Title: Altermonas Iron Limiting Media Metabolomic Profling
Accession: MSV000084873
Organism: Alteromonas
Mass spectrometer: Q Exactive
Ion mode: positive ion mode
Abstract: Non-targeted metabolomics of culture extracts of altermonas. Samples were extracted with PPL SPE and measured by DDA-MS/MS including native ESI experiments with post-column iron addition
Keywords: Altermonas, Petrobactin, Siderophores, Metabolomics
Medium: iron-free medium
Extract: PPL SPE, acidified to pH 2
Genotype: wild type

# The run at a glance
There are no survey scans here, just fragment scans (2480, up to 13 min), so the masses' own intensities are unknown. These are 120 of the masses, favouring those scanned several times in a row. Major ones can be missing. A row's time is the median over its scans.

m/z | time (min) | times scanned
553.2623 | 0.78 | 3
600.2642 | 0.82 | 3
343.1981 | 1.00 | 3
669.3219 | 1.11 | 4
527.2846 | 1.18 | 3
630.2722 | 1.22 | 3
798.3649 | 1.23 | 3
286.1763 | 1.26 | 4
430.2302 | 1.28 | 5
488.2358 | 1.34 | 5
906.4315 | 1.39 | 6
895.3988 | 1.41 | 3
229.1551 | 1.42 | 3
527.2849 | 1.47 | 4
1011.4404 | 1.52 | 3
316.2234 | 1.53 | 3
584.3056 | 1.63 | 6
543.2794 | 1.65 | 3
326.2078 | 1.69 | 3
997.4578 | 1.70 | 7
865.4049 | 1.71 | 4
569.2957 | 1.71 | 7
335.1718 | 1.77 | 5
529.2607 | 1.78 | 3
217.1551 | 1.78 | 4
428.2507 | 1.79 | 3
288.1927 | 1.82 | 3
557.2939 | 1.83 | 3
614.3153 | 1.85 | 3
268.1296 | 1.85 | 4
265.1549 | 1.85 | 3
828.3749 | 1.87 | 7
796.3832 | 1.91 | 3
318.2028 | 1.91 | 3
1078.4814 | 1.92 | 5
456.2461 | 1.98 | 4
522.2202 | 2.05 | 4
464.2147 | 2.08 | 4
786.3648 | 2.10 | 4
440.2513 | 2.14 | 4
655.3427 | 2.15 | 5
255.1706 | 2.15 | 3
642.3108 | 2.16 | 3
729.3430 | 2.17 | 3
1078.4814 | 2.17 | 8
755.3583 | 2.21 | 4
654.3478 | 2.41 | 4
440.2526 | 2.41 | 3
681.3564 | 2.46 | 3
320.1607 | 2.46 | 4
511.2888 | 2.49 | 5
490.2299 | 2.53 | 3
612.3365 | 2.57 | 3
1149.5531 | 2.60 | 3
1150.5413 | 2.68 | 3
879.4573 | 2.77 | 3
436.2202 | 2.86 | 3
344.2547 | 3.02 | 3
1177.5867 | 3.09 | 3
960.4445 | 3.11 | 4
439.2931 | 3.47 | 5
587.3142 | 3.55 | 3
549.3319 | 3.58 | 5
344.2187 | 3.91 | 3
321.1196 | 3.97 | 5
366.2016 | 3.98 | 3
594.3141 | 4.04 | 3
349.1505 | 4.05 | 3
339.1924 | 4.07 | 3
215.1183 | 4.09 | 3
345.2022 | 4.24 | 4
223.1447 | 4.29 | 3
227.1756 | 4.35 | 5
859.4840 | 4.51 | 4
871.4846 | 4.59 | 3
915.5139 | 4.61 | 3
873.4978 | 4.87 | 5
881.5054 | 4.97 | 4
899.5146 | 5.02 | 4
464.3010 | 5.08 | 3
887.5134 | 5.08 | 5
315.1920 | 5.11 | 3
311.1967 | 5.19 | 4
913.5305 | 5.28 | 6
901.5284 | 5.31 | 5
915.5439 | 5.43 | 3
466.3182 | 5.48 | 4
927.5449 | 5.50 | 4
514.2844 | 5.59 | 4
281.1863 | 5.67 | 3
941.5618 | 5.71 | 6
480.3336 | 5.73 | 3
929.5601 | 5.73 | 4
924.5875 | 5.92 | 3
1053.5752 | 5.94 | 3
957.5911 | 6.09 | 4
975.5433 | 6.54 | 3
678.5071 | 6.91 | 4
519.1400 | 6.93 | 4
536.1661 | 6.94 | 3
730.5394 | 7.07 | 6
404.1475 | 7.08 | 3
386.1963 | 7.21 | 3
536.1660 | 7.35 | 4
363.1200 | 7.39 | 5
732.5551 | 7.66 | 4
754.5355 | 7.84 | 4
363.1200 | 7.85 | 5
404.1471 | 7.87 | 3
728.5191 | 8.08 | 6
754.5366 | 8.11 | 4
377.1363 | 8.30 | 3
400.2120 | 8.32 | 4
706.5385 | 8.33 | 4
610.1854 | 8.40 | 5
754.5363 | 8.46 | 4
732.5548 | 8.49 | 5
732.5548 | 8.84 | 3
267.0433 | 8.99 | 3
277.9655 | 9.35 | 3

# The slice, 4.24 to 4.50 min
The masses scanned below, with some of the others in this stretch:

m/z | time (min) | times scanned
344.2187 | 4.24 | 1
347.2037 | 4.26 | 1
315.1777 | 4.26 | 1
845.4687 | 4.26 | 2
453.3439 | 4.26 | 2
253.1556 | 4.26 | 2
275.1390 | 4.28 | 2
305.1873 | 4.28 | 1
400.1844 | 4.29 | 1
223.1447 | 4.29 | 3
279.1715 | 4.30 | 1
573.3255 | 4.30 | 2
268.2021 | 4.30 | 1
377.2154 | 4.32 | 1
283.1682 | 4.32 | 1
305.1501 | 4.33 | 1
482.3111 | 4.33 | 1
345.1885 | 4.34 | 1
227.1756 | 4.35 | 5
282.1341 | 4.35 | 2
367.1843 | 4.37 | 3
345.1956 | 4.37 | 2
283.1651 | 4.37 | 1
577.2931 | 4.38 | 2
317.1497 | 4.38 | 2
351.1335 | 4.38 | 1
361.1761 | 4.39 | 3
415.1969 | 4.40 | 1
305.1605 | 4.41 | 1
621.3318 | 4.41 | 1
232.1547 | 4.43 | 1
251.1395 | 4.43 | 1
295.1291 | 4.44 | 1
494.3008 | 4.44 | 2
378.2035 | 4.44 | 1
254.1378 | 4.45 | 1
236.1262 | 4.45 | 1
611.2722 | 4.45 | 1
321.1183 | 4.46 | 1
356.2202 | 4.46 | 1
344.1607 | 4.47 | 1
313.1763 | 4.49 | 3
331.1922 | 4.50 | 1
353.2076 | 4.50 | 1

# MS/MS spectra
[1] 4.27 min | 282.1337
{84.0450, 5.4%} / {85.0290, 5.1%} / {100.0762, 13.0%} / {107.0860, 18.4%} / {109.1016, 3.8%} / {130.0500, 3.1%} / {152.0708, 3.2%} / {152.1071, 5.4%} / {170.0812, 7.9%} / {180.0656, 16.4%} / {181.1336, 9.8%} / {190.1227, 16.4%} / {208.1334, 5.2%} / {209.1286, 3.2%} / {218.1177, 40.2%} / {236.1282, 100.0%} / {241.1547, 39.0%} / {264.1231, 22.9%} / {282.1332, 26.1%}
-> C14H20NO5+; most likely C14H19NO5 as [M+H]+. No structure assigned. Class: Carboxylic acids and derivatives.
Peak assignments:
  84.0450 C4H6NO+ (C10H14O4 lost)
  85.0290 C4H5O2+ (C10H15NO3 lost)
  100.0762 C5H10NO+ (C9H10O4 lost)
  107.0860 C8H11+ (C6H9NO5 lost)
  152.1071 C9H14NO+ (C5H6O4 lost)
  170.0812 C8H12NO3+ (C6H8O2 lost)
  180.0656 C9H10NO3+ (C5H10O2 lost)
  190.1227 C12H16NO+ (C2H4O4 lost)
  208.1334 C12H18NO2+ (C2H2O3 lost)
  218.1177 C13H16NO2+ (CH2O2 + H2O lost)
  236.1282 C13H18NO3+ (CH2O2 lost)
  264.1231 C14H18NO4+ (H2O lost)
  282.1332 C14H20NO5+ precursor

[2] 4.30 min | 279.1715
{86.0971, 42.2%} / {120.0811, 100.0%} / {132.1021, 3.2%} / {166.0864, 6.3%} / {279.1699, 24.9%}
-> [M+H]+ of C15H22N2O3; a weak lead is H-Phe-Leu-OH, CC(C)CC(NC(=O)C(N)Cc1ccccc1)C(=O)O or something close to it. Class: Carboxylic acids and derivatives.
Peak assignments:
  86.0971 C5H12N+ (C10H11NO3 lost)
  120.0811 C8H10N+ (C7H13NO3 lost)
  166.0864 C9H12NO2+ (C6H11NO lost)
  279.1699 C15H23N2O3+ precursor

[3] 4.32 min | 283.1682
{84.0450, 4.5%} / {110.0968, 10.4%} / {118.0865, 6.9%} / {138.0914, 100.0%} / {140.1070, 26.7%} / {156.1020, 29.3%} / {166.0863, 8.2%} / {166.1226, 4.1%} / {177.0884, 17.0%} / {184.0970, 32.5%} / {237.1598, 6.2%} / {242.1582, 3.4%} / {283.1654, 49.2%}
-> By mass alone: 118.0865 C5H12NO2+, 110.0968 C7H12N+.

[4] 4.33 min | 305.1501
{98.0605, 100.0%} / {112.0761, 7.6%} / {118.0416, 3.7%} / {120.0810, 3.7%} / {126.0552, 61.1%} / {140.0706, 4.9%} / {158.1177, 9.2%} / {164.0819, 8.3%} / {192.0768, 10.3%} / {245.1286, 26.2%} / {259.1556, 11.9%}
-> C16H21N2O4+; most likely C16H20N2O4 as [M+H]+. No structure assigned. Class: Carboxylic acids and derivatives.
Possible structures for C16H20N2O4 [M+H]+ (probability):
  COC(=O)C(Cc1ccccc1)NC(=O)C1CCCN1C=O 21%
  COC(=O)C(Cc1ccccc1)NC(=O)CN1CCCC1=O 9%
  not listed 70%
Peak assignments:
  98.0605 C5H8NO+
  112.0761 C6H10NO+ (C10H11NO3 lost)
  126.0552 C6H8NO2+ (C10H13NO2 lost)
  140.0706 C7H10NO2+ (C9H11NO2 lost)
  158.1177 C8H16NO2+ (C8H5NO2 lost)
  245.1286 C14H17N2O2+ (C2H4O2 lost)

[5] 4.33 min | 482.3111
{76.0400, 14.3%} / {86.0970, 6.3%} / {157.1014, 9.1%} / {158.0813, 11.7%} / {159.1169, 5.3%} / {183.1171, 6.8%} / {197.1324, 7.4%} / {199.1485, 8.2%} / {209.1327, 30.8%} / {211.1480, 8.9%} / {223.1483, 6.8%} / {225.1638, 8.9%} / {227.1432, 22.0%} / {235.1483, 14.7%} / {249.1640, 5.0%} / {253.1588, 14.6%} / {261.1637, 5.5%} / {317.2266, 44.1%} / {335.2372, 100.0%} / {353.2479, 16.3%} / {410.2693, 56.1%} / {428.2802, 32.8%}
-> Precursor loses 3 H2O to 428.2802. Ranked ion formulas (unconfirmed): C26H44NO7+, score 0.79. Under C26H44NO7+: fragment formulas: 428.2802 C26H38NO4+, 410.2693 C26H36NO3+, 353.2479 C24H33O2+, 335.2372 C24H31O+, 317.2266 C24H29+, 261.1637 C20H21+, 253.1588 C18H21O+, 249.1640 C19H21+, 235.1483 C18H19+, 227.1432 C16H19O+, 225.1638 C17H21+, 223.1483 C17H19+, 211.1480 C16H19+, 209.1327 C16H17+, 199.1485 C15H19+, 197.1324 C15H17+, 183.1171 C14H15+, 159.1169 C12H15+, 158.0813 C7H12NO3+, 157.1014 C12H13+, 86.0970 C5H12N+, 76.0400 C2H6NO2+. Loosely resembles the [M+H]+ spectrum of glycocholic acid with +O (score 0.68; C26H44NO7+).

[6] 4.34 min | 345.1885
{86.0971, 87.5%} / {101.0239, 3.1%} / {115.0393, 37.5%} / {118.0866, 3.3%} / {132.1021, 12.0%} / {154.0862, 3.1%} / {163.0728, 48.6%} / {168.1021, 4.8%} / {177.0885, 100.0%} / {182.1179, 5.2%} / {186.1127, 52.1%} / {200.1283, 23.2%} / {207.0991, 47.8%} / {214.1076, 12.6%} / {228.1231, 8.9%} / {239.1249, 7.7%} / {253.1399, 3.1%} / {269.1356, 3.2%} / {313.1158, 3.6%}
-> By mass alone: 132.1021 C6H14NO2+, 115.0393 C5H7O3+, 86.0971 C5H12N+. Commonly read as 86.0971 (leucine or isoleucine immonium), though other structures fit.

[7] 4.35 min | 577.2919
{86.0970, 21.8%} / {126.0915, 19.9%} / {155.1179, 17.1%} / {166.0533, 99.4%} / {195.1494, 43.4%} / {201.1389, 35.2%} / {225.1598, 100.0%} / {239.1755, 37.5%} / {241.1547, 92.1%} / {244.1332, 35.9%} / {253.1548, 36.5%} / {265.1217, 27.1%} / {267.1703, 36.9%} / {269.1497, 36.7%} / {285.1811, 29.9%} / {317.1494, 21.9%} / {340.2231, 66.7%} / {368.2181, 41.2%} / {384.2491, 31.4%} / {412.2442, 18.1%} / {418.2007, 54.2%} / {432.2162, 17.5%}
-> By mass alone: 126.0915 C7H12NO+, 86.0970 C5H12N+. Commonly read as 86.0970 (leucine or isoleucine immonium), though other structures fit.

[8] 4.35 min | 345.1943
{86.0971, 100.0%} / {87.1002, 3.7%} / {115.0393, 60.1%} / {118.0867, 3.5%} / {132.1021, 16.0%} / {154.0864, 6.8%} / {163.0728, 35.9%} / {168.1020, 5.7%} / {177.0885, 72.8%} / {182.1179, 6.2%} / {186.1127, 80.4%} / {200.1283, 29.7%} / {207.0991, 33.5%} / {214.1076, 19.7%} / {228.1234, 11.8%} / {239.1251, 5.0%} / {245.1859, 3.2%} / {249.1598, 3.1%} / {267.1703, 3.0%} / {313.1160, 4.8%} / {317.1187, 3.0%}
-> By mass alone: 132.1021 C6H14NO2+, 115.0393 C5H7O3+, 86.0971 C5H12N+. Commonly read as 86.0971 (leucine or isoleucine immonium), though other structures fit.

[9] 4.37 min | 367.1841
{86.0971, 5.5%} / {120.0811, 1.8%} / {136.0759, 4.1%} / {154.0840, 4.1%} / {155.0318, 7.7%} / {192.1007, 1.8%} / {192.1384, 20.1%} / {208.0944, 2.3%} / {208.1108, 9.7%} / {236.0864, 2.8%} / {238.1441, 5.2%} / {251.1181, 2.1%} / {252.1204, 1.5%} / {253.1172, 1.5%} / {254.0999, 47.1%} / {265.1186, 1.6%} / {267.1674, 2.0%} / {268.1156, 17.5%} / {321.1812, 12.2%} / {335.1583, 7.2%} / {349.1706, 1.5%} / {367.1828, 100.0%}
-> C16H28N2NaO6+; most likely C16H28N2O6 as [M+Na]+. No structure assigned. Class: Carboxylic acids and derivatives.
Peak assignments:
  86.0971 C5H12N+
  136.0759 C8H10NO+
  154.0840 C6H13NNaO2+
  155.0318 C5H8NaO4+
  192.1384 C12H18NO+ (C4H10NNaO5 lost)
  208.0944 C9H15NNaO3+ (C7H13NO3 lost)
  238.1441 C13H20NO3+ (C3H8NNaO3 lost)
  254.0999 C10H17NNaO5+ (C6H11NO lost)
  267.1674 C12H24N2NaO3+ (C4H4O3 lost)
  268.1156 C11H19NNaO5+ (C5H9NO lost)
  335.1583 C15H24N2NaO5+ (CH4O lost)
  367.1828 C16H28N2NaO6+ precursor

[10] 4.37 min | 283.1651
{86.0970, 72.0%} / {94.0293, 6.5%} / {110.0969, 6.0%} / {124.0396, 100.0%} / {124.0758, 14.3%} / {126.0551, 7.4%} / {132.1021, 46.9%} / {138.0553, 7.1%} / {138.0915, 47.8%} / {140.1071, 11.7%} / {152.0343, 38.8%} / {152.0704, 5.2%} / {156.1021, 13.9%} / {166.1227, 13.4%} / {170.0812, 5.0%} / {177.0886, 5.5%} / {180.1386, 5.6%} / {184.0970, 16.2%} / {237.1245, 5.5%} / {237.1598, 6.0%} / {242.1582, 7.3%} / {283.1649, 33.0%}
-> C14H23N2O4+; most likely C14H22N2O4 as [M+H]+. No structure assigned.
Peak assignments:
  86.0970 C5H12N+ (C9H11NO4 lost)
  94.0293 C5H4NO+ (C9H19NO3 lost)
  110.0969 C7H12N+ (C7H11NO4 lost)
  124.0396 C6H6NO2+ (C8H17NO2 lost)
  124.0758 C7H10NO+ (C7H13NO3 lost)
  126.0551 C6H8NO2+ (C8H15NO2 lost)
  132.1021 C6H14NO2+ (C8H9NO2 lost)
  138.0553 C7H8NO2+ (C7H15NO2 lost)
  138.0915 C8H12NO+ (C6H11NO3 lost)
  140.1071 C8H14NO+ (C6H9NO3 lost)
  152.0343 C7H6NO3+ (C7H17NO lost)
  152.0704 C8H10NO2+ (C6H13NO2 lost)
  156.1021 C8H14NO2+ (C6H9NO2 lost)
  166.1227 C10H16NO+ (C4H7NO3 lost)
  170.0812 C8H12NO3+ (C6H11NO lost)
  180.1386 C11H18NO+ (C3H5NO3 lost)
  184.0970 C9H14NO3+ (C5H9NO lost)
  237.1245 C12H17N2O3+ (C2H6O lost)
  237.1598 C13H21N2O2+ (CH2O2 lost)
  283.1649 C14H23N2O4+ precursor

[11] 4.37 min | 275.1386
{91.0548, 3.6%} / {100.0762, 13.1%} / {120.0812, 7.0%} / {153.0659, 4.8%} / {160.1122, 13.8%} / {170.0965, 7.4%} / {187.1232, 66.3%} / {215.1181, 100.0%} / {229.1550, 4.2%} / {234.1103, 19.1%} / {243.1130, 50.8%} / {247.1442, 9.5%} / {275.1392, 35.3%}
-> [M+H]+ of C15H18N2O3; a weak lead is Gallaecimonamide C, COC12CCCN1C(=O)C(Cc1ccccc1)NC2=O or something close to it. Class: Carboxylic acids and derivatives.
Peak assignments:
  100.0762 C5H10NO+ (C10H9NO2 lost)
  120.0812 C8H10N+ (C7H9NO3 lost)
  153.0659 C7H9N2O2+ (C8H10O lost)
  160.1122 C11H14N+ (C4H5NO3 lost)
  170.0965 C12H12N+ (C3H7NO3 lost)
  187.1232 C12H15N2+ (C3H4O3 lost)
  215.1181 C13H15N2O+ (C2H4O2 lost)
  243.1130 C14H15N2O2+ (CH4O lost)
  247.1442 C14H19N2O2+ (CO lost)
  275.1392 C15H19N2O3+ precursor

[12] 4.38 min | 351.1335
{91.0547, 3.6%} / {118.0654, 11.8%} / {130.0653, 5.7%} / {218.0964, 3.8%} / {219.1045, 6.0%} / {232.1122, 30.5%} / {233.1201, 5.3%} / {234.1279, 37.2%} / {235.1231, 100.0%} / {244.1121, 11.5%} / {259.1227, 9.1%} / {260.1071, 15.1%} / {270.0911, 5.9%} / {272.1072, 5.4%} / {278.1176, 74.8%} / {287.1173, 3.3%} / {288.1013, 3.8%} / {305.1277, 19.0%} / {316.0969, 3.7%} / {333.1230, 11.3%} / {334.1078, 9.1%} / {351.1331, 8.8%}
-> C20H19N2O4+; most likely C20H18N2O4 as [M+H]+. No structure assigned.
Peak assignments:
  118.0654 C8H8N+
  130.0653 C9H8N+
  232.1122 C17H14N+ (C3H5NO4 lost)
  234.1279 C17H16N+ (C3H3NO4 lost)
  235.1231 C16H15N2+ (C4H4O4 lost)
  244.1121 C18H14N+ (C2H5NO4 lost)
  259.1227 C18H15N2+ (C2H4O4 lost)
  260.1071 C18H14NO+ (C2H5NO3 lost)
  270.0911 C19H12NO+
  272.1072 C19H14NO+ (CH5NO3 lost)
  278.1176 C18H16NO2+ (C2H3NO2 lost)
  305.1277 C19H17N2O2+ (CH2O2 lost)
  333.1230 C20H17N2O3+ (H2O lost)
  334.1078 C20H16NO4+ (NH3 lost)
  351.1331 C20H19N2O4+ precursor

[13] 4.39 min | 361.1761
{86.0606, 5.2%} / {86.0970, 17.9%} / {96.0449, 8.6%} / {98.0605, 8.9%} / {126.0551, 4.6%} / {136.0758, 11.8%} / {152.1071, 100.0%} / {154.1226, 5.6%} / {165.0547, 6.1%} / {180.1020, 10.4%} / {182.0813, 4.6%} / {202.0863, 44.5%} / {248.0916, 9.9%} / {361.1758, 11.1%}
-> Composition C19H25N2O5+; not identified further.
Peak assignments:
  86.0606 C4H8NO+
  86.0970 C5H12N+
  96.0449 C5H6NO+
  98.0605 C5H8NO+
  126.0551 C6H8NO2+
  136.0758 C8H10NO+
  152.1071 C9H14NO+
  154.1226 C9H16NO+
  165.0547 C9H9O3+ (C10H16N2O2 lost)
  180.1020 C10H14NO2+ (C9H11NO3 lost)
  182.0813 C9H12NO3+ (C10H13NO2 lost)
  202.0863 C12H12NO2+ (C7H13NO3 lost)
  248.0916 C13H14NO4+ (C6H11NO lost)
  361.1758 C19H25N2O5+ precursor

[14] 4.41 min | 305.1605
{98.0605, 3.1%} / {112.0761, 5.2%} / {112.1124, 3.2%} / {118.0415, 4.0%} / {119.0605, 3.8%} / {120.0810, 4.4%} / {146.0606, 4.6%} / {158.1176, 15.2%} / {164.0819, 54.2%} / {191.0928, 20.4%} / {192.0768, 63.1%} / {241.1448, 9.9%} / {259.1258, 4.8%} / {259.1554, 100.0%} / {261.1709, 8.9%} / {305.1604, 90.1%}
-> Tentative composition C15H21N4O3+.
Peak assignments:
  112.0761 C6H10NO+ (C9H11N3O2 lost)
  120.0810 C8H10N+ (C7H11N3O3 lost)
  146.0606 C9H8NO+ (C6H13N3O2 lost)
  158.1176 C8H16NO2+ (C7H5N3O lost)
  164.0819 C8H10N3O+ (C7H11NO2 lost)
  191.0928 C9H11N4O+ (C6H10O2 lost)
  192.0768 C9H10N3O2+ (C6H11NO lost)
  241.1448 C14H17N4+ (CH2O2 + H2O lost)
  259.1554 C14H19N4O+ (CH2O2 lost)
  261.1709 C14H21N4O+ (CO2 lost)
  305.1604 C15H21N4O3+ precursor

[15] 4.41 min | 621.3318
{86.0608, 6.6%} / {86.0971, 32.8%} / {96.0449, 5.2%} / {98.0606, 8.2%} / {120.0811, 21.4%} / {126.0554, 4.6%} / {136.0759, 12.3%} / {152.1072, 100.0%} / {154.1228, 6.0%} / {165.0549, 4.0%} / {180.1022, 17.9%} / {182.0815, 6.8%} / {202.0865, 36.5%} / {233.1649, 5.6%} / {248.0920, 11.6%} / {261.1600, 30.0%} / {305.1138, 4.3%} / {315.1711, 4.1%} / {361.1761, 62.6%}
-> By mass alone: 136.0759 C8H10NO+, 120.0811 C8H10N+, 98.0606 C5H8NO+, 96.0449 C5H6NO+, 86.0971 C5H12N+, 86.0608 C4H8NO+. Commonly read as 120.0811 (phenylalanine immonium), 86.0971 (leucine or isoleucine immonium), though other structures fit.

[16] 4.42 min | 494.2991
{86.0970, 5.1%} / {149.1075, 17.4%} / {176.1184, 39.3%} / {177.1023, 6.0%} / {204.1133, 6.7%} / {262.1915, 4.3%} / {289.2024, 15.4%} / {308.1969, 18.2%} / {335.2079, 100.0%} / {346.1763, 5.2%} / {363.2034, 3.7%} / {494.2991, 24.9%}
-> By mass alone: 149.1075 C9H13N2+, 86.0970 C5H12N+. Ranked ion formulas (unconfirmed): C24H40N5O6+, score 0.19.

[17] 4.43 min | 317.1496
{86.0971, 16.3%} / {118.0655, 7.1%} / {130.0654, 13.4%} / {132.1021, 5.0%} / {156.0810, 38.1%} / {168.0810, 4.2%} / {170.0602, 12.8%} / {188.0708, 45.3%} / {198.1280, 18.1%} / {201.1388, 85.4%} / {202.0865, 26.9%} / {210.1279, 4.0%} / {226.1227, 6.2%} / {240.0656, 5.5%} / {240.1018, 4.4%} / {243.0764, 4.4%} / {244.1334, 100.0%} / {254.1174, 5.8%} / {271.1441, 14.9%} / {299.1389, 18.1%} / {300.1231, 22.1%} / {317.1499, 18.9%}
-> Composition C17H21N2O4+; not identified further.
Peak assignments:
  86.0971 C5H12N+
  118.0655 C8H8N+ (C9H13NO4 lost)
  130.0654 C9H8N+ (C8H13NO4 lost)
  132.1021 C6H14NO2+ (C11H7NO2 lost)
  156.0810 C11H10N+ (C6H11NO4 lost)
  168.0810 C12H10N+ (C5H11NO4 lost)
  170.0602 C11H8NO+ (C6H13NO3 lost)
  188.0708 C11H10NO2+ (C6H11NO2 lost)
  198.1280 C14H16N+ (C3H5NO4 lost)
  201.1388 C13H17N2+ (C4H4O4 lost)
  202.0865 C12H12NO2+ (C5H9NO2 lost)
  210.1279 C15H16N+ (C2H5NO4 lost)
  226.1227 C15H16NO+ (C2H5NO3 lost)
  240.0656 C14H10NO3+
  240.1018 C15H14NO2+ (C2H7NO2 lost)
  243.0764 C13H11N2O3+ (C4H10O lost)
  244.1334 C15H18NO2+ (C2H3NO2 lost)
  254.1174 C16H16NO2+ (CH5NO2 lost)
  271.1441 C16H19N2O2+ (CH2O2 lost)
  299.1389 C17H19N2O3+ (H2O lost)
  300.1231 C17H18NO4+ (NH3 lost)
  317.1499 C17H21N2O4+ precursor

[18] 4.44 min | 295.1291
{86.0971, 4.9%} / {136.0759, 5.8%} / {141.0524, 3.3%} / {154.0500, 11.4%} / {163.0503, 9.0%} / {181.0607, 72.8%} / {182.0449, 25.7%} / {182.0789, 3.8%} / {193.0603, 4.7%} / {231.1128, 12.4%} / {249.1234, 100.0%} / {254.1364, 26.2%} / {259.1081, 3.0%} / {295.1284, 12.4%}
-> C14H19N2O5+; most likely C14H18N2O5 as [M+H]+. No structure assigned. Class: Carboxylic acids and derivatives.
Peak assignments:
  86.0971 C5H12N+
  136.0759 C8H10NO+ (C6H9NO4 lost)
  154.0500 C7H8NO3+ (C7H11NO2 lost)
  163.0503 C8H7N2O2+ (C6H12O3 lost)
  181.0607 C8H9N2O3+ (C6H10O2 lost)
  182.0449 C8H8NO4+ (C6H11NO lost)
  193.0603 C9H9N2O3+ (C5H10O2 lost)
  231.1128 C13H15N2O2+ (CH2O2 + H2O lost)
  249.1234 C13H17N2O3+ (CH2O2 lost)
  295.1284 C14H19N2O5+ precursor

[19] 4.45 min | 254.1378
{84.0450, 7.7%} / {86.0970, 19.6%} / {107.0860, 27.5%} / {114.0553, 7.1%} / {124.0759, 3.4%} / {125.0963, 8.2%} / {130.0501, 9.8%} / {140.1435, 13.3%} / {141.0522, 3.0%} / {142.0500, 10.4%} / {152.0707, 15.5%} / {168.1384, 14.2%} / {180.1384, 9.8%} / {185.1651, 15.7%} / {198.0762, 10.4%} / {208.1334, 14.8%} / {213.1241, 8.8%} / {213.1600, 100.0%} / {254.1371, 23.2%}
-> Tentative composition C11H21NNaO4+. This scan alone may not settle the call.

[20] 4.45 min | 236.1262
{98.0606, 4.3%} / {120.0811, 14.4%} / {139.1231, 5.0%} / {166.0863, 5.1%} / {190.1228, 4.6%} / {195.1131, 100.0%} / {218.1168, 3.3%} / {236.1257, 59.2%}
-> Composition C11H19NNaO3+; not identified further. Another ion of the same compound would help confirm this. Some main peaks are unassigned, so the spectrum may be mixed.

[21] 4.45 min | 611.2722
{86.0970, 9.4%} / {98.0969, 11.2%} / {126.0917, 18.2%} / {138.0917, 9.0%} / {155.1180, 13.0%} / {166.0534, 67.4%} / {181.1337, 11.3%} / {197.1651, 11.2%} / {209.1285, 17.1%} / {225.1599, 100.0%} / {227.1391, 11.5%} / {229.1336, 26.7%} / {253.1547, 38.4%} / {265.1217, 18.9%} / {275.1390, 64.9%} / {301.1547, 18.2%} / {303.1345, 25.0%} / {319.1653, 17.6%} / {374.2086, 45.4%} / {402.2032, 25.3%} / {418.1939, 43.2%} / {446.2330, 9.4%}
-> By mass alone: 138.0917 C8H12NO+, 126.0917 C7H12NO+, 98.0969 C6H12N+, 86.0970 C5H12N+.

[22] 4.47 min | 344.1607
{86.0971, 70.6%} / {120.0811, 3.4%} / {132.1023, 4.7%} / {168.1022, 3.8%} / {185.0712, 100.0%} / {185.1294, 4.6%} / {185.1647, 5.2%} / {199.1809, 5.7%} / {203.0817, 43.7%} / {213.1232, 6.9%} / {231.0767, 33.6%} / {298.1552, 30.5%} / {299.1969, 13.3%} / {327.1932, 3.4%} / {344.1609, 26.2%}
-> C18H22N3O4+; most likely C18H21N3O4 as [M+H]+. No structure assigned.
Peak assignments:
  86.0971 C5H12N+
  132.1023 C6H14NO2+
  185.0712 C11H9N2O+ (C7H13NO3 lost)
  185.1294 C9H17N2O2+ (C9H5NO2 lost)
  203.0817 C11H11N2O2+ (C7H11NO2 lost)
  213.1232 C10H17N2O3+ (C8H5NO lost)
  231.0767 C12H11N2O3+ (C6H11NO lost)
  298.1552 C17H20N3O2+ (CH2O2 lost)
  344.1609 C18H22N3O4+ precursor

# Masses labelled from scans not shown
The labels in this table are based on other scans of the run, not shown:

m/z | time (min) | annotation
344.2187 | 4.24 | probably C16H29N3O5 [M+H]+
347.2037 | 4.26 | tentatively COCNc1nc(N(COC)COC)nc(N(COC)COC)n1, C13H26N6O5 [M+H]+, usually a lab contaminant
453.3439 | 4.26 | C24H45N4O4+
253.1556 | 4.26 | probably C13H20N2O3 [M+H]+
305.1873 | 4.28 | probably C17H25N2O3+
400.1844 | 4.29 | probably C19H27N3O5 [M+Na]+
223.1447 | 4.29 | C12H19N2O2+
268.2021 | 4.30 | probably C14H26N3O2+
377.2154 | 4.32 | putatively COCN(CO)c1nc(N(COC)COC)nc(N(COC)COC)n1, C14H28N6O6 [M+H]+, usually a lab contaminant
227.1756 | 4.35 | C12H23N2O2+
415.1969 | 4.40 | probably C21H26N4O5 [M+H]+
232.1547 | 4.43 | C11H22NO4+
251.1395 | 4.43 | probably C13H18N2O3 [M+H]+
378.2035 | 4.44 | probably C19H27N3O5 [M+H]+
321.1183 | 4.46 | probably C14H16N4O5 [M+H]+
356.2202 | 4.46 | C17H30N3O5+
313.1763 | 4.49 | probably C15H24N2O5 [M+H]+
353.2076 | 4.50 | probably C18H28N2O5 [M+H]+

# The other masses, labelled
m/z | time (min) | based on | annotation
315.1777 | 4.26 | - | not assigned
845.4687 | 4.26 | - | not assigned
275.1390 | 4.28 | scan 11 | tentatively Gallaecimonamide C or an isomer, C15H18N2O3 [M+H]+
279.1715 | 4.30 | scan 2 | tentatively H-Phe-Leu-OH or an isomer, C15H22N2O3 [M+H]+
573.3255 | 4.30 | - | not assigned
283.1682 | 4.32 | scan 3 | not assigned
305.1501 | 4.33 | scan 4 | probably C16H20N2O4 [M+H]+
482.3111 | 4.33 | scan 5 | not assigned
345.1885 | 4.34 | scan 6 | not assigned
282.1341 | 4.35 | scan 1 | probably C14H19NO5 [M+H]+
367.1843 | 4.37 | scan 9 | probably C16H28N2O6 [M+Na]+
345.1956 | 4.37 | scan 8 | not assigned
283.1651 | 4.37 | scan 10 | probably C14H22N2O4 [M+H]+
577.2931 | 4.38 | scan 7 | not assigned
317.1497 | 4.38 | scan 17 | C17H21N2O4+
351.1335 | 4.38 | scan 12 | probably C20H18N2O4 [M+H]+
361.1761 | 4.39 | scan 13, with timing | probably [M+H-NH3]+ of the molecule that gives 378.2035 (C19H27N3O5)
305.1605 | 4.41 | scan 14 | tentatively C15H21N4O3+
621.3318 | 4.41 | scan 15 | not assigned
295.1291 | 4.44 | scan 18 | probably C14H18N2O5 [M+H]+
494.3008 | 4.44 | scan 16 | not assigned
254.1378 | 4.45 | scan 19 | tentatively C11H21NNaO4+
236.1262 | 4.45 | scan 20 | probably C11H19NNaO3+ (the spectrum may be mixed)
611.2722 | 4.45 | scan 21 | not assigned
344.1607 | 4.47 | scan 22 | probably C18H21N3O4 [M+H]+
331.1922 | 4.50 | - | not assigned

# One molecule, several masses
- At 4.44 min, 2 masses probably come from one molecule, C19H27N3O5: 378.2035 [M+H]+ and 361.1761 [M+H-NH3]+.